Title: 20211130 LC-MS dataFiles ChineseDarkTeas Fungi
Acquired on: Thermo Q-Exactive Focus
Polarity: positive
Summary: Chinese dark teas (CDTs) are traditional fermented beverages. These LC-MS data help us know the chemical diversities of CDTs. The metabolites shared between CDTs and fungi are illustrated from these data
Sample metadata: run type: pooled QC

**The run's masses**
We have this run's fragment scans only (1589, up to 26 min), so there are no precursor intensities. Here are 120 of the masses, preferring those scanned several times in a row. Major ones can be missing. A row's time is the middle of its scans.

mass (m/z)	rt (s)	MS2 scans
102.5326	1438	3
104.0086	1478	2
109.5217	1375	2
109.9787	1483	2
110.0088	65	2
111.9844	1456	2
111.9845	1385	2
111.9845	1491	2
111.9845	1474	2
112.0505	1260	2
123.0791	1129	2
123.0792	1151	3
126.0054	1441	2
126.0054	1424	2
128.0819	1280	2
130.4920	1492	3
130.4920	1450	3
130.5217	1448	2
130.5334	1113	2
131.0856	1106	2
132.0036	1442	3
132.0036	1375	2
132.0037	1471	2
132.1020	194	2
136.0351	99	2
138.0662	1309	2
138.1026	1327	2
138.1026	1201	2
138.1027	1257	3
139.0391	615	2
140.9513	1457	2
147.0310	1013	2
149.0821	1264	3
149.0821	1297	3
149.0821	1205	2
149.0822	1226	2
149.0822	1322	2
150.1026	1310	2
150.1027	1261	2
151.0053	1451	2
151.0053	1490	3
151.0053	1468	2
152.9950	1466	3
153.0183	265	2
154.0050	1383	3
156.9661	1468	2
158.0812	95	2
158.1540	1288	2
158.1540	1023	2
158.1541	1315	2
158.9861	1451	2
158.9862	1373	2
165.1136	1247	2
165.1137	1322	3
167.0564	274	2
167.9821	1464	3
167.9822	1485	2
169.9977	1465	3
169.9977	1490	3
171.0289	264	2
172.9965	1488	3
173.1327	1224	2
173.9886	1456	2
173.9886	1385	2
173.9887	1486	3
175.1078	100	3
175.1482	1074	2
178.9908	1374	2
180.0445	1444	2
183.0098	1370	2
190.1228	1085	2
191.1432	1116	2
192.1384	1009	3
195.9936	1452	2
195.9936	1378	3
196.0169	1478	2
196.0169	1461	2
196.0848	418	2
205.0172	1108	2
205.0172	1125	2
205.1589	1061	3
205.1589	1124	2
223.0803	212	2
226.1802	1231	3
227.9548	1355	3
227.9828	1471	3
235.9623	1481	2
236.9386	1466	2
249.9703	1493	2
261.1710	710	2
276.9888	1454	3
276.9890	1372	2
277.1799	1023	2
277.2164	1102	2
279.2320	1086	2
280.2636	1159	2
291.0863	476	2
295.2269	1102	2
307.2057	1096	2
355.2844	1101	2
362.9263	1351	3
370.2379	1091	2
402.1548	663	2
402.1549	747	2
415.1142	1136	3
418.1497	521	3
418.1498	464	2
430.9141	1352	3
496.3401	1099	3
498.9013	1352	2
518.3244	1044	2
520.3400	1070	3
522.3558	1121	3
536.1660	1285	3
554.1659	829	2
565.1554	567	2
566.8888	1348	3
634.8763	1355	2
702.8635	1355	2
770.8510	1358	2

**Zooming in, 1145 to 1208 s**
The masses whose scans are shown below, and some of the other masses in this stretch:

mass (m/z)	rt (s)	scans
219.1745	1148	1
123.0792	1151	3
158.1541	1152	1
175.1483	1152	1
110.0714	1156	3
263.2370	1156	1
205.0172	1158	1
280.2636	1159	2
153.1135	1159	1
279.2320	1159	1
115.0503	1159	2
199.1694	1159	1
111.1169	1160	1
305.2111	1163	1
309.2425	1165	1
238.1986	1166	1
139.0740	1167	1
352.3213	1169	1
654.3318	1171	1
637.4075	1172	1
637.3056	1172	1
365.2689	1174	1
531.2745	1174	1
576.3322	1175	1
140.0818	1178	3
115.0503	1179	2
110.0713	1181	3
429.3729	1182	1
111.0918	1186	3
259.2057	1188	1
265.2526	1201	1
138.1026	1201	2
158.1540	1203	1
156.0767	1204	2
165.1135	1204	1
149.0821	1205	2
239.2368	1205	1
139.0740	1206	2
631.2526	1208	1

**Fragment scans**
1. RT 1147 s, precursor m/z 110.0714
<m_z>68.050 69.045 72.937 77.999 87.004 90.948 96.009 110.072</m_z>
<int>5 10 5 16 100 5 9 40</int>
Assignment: C5H8N3+; most likely C5H7N3 as [M+H]+. No structure assigned. Much of the strong signal is not assigned to this ion.

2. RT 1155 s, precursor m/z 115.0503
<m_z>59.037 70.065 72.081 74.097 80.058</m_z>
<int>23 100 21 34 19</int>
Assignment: Composition C4H7N2O2+; not identified further.

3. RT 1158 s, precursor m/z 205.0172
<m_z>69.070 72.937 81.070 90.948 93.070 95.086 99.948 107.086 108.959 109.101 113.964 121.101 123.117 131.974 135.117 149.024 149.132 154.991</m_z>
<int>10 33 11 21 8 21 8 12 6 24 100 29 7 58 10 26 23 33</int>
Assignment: Likely inorganic or metal-containing ion. Confidence 0.80.

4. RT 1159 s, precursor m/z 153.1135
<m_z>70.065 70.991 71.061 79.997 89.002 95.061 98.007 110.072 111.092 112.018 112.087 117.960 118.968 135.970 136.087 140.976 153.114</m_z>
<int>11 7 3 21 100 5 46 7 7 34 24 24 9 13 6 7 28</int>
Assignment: Best ion formula, uncertain: C7H13N4+. Much of the strong signal is not assigned to this ion.

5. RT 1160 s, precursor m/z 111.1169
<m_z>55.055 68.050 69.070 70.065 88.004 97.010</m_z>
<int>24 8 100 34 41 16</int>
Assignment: Mass differences fit C3H6 to 69.070, C4H8 to 55.055. By mass alone: 69.070 C5H9+, 55.055 C4H7+.

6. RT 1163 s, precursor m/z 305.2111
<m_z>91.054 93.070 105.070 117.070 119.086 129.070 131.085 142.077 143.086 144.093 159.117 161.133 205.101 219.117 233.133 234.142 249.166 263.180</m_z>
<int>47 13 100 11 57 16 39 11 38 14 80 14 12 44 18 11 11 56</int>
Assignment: Tentatively oxandrolone m3, CC1(CO)CCC2=C1CCC1C2CCC2CC(=O)OCC21C or a related isomer (C19H28O3, [M+H]+). Confidence 0.61.
Peak assignments:
- 161.133 C12H17+
- 159.117 C12H15+
- 144.093 C11H12+•
- 143.086 C11H11+
- 142.077 C11H10+•
- 131.085 C10H11+
- 129.070 C10H9+
- 119.086 C9H11+
- 117.070 C9H9+
- 105.070 C8H9+
- 93.070 C7H9+
- 91.054 C7H7+
Structure candidates, most likely first:
- 0.41 oxandrolone m3, CC1(CO)CCC2=C1CCC1C2CCC2CC(=O)OCC21C as [M+H]+
- 0.20 Monacolin L, CC1C=C2C=CC(C)C(CCC3CC(O)CC(=O)O3)C2CC1 as [M+H]+
- 0.04 CC1C=CC2=CCCC(C)C2C1CCC1CC(O)CC(=O)O1 as [M+H]+
- 0.04 monacolin L acid, CC1C=C2C=CC(C)C(CCC(O)CC(O)CC(=O)O)C2CC1 as [M+H-H2O]+
- 0.31 something else

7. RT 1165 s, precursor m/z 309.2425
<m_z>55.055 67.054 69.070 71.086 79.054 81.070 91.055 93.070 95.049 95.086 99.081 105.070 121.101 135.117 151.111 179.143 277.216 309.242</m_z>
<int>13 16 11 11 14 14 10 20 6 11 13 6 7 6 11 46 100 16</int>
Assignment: Tentatively the lipid FA 18:3;O methyl ester (C19H32O3, [M+H]+). Confidence 0.70.
Peak assignments:
- 309.242 C19H33O3+ precursor
- 277.216 C18H29O2+ (loss of CH4O)
- 179.143 C12H19O+
- 151.111 C10H15O+
- 135.117 C10H15+
- 121.101 C9H13+
- 105.070 C8H9+
- 99.081 C6H11O+
- 95.086 C7H11+
- 95.049 C6H7O+
- 93.070 C7H9+
- 91.055 C7H7+
- 81.070 C6H9+
- 79.054 C6H7+
- 71.086 C5H11+
- 69.070 C5H9+
- 67.054 C5H7+
- 55.055 C4H7+

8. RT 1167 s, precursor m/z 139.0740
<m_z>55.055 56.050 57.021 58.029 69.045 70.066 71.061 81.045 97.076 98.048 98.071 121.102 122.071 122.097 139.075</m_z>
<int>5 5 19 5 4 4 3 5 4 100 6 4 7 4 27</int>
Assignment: By mass alone: 122.071 C6H8N3+, 98.071 C4H8N3+.

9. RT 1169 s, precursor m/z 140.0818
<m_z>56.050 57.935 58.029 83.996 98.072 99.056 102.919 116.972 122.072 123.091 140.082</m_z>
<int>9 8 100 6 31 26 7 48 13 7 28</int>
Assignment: C6H10N3O+; most likely C6H9N3O as [M+H]+. No structure assigned. Confidence 0.87.
Peak assignments:
- 140.082 C6H10N3O+ precursor
- 122.072 C6H8N3+ (loss of H2O)
- 99.056 C4H7N2O+ (loss of C2H3N)
- 98.072 C4H8N3+ (loss of C2H2O)
- 58.029 C2H4NO+ (loss of C4H6N2)
- 56.050 C3H6N+ (loss of C3H4N2O)
Structure candidates for C6H9N3O [M+H]+, most likely first:
- 0.15 2-methoxy-4,6-dimethyl-1,3,5-triazine, COc1nc(C)nc(C)n1
- 0.85 something else

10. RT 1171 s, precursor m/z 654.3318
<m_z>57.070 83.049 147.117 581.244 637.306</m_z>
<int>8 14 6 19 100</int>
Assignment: Tentatively CC(C)(C)c1ccc(OP2(=O)OCC3(CO2)COP(=O)(Oc2ccc(C(C)(C)C)cc2C(C)(C)C)OC3)c(C(C)(C)C)c1 (C33H50O8P2, [M+NH4]+). This scan alone may not settle the call. Confidence 0.57.
Peak assignments:
- 637.306 C33H51O8P2+ (loss of NH3)
- 581.244 C29H43O8P2+ (loss of C4H11N)
- 147.117 C11H15+
- 83.049 C5H7O+
- 57.070 C4H9+
Structure candidates for C33H50O8P2 [M+NH4]+, most likely first:
- 0.57 CC(C)(C)c1ccc(OP2(=O)OCC3(CO2)COP(=O)(Oc2ccc(C(C)(C)C)cc2C(C)(C)C)OC3)c(C(C)(C)C)c1
- 0.43 something else

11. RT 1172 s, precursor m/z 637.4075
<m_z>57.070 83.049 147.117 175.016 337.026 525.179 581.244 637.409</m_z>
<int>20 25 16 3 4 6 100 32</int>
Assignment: By mass alone: 147.117 C11H15+, 83.049 C5H7O+, 57.070 C4H9+.

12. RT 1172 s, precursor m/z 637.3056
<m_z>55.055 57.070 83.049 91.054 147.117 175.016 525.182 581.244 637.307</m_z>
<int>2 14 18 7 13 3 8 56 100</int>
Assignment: Appears at about the same time as scan 10, and the two masses fit one molecule, C33H50O8P2, as [M+NH4]+ there and [M+H]+ here. The ion is then C33H51O8P2+.
Peak assignments:
- 637.307 C33H51O8P2+ precursor
- 581.244 C29H43O8P2+ (loss of C4H8)
- 525.182 C25H35O8P2+
- 175.016 C6H8O4P+
- 147.117 C11H15+
- 91.054 C7H7+
- 83.049 C5H7O+
- 57.070 C4H9+

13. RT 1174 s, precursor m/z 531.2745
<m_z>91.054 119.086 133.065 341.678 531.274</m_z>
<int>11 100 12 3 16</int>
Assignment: Best ion formula, uncertain: C33H39O6+. Another ion of the same compound would help confirm this. Confidence 0.84.
Peak assignments:
- 531.274 C33H39O6+ precursor
- 133.065 C9H9O+
- 119.086 C9H11+
- 91.054 C7H7+

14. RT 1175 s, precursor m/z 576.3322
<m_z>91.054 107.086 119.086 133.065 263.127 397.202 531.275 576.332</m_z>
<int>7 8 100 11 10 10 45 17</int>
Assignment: Best ion formula, uncertain: C35H46NO6+. This scan alone may not settle the call. Confidence 0.88.
Peak assignments:
- 576.332 C35H46NO6+ precursor
- 531.275 C33H39O6+ (loss of C2H7N)
- 397.202 C24H29O5+
- 133.065 C9H9O+
- 119.086 C9H11+
- 107.086 C8H11+
- 91.054 C7H7+

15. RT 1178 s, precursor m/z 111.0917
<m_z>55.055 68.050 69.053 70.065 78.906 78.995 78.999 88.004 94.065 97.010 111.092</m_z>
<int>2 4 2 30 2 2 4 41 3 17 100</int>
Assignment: Composition C6H11N2+; not identified further.

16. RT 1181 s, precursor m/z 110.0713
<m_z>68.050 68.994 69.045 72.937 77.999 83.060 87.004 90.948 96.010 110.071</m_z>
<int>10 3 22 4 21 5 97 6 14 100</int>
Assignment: C5H8N3+; most likely C5H7N3 as [M+H]+. No structure assigned.

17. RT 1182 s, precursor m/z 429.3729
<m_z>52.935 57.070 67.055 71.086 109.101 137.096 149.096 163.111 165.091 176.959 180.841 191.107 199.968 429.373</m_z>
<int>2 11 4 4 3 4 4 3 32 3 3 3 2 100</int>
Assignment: Best ion formula, uncertain: C29H49O2+. The call may need more than this one scan. Confidence 0.71.
Peak assignments:
- 429.373 C29H49O2+ precursor
- 191.107 C12H15O2+
- 165.091 C10H13O2+
- 163.111 C11H15O+
- 149.096 C10H13O+
- 137.096 C9H13O+
- 109.101 C8H13+
- 71.086 C5H11+
- 67.055 C5H7+
- 57.070 C4H9+
Structure candidates for C29H48O2 [M+H]+, most likely first:
- 0.23 Cc1c(C)c2c(c(C)c1O)CCC(C)(C=CCC(C)CCCC(C)CCCC(C)C)O2
- 0.03 Cc1c(C)c2c(c(C)c1O)CCC(C)(CCCC(C)CCCC(C)CCC1CC1C)O2
- 0.74 something else

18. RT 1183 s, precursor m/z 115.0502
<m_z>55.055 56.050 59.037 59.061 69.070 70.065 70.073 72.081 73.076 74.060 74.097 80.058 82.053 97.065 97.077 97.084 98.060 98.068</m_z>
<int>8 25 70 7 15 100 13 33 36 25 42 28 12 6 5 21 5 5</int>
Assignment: Best ion formula, uncertain: C4H7N2O2+.

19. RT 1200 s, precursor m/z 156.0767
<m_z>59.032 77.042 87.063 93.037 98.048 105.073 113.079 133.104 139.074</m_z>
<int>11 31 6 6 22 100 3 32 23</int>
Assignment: Best ion formula, uncertain: C6H10N3O2+. This scan alone may not settle the call. Much of the strong signal is not assigned to this ion.

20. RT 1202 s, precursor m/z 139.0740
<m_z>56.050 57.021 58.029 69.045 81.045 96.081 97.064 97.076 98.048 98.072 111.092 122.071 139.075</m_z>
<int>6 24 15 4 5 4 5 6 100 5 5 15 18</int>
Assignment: By mass alone: 122.071 C6H8N3+, 98.072 C4H8N3+, 97.076 C5H9N2+, 81.045 C4H5N2+.

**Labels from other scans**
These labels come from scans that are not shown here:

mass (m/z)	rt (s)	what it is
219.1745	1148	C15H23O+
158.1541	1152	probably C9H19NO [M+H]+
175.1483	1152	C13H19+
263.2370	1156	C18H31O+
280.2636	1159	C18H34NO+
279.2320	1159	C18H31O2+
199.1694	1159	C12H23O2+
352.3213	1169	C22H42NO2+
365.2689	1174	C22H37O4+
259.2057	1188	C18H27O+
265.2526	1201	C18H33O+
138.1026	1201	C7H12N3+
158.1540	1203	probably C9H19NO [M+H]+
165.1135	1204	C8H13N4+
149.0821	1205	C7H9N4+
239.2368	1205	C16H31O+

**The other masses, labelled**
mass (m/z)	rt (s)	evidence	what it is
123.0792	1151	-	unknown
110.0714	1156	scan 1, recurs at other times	probably C5H7N3 [M+H]+ (the spectrum may be mixed) (perhaps background, or a peak's tail)
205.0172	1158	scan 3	probably an inorganic or metal-containing ion
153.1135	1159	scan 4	tentatively C7H13N4+ (the spectrum may be mixed)
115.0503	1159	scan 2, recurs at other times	probably C4H7N2O2+ (perhaps background, or a peak's tail)
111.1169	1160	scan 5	unknown
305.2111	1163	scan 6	tentatively oxandrolone m3 or an isomer, C19H28O3 [M+H]+
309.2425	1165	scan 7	tentatively FA 18:3;O methyl ester, C19H32O3 [M+H]+
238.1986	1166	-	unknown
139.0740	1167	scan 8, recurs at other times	unknown (perhaps background, or a peak's tail)
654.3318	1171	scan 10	tentatively CC(C)(C)c1ccc(OP2(=O)OCC3(CO2)COP(=O)(Oc2ccc(C(C)(C)C)cc2C(C)(C)C)OC3)c(C(C)(C)C)c1, C33H50O8P2 [M+NH4]+, usually a lab contaminant
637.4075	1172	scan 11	unknown
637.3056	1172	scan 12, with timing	probably [M+H]+ of the molecule that gives 654.3318 (C33H50O8P2), usually a lab contaminant
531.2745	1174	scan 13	tentatively C33H39O6+
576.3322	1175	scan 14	tentatively C35H46NO6+
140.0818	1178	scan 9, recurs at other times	probably C6H9N3O [M+H]+ (perhaps background, or a peak's tail)
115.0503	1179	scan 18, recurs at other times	tentatively C4H7N2O2+ (perhaps background, or a peak's tail)
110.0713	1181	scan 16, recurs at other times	probably C5H7N3 [M+H]+ (perhaps background, or a peak's tail)
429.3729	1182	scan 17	tentatively C29H49O2+
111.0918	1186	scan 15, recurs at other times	probably C6H11N2+ (perhaps background, or a peak's tail)
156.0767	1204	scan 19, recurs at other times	tentatively C6H10N3O2+ (the spectrum may be mixed) (perhaps background, or a peak's tail)
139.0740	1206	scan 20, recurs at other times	unknown (perhaps background, or a peak's tail)
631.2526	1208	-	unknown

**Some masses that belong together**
- At 1171 s, 2 masses probably come from one molecule, tentatively CC(C)(C)c1ccc(OP2(=O)OCC3(CO2)COP(=O)(Oc2ccc(C(C)(C)C)cc2C(C)(C)C)OC3)c(C(C)(C)C)c1 (C33H50O8P2), usually a lab contaminant: 654.3318 [M+NH4]+ and 637.3056 [M+H]+.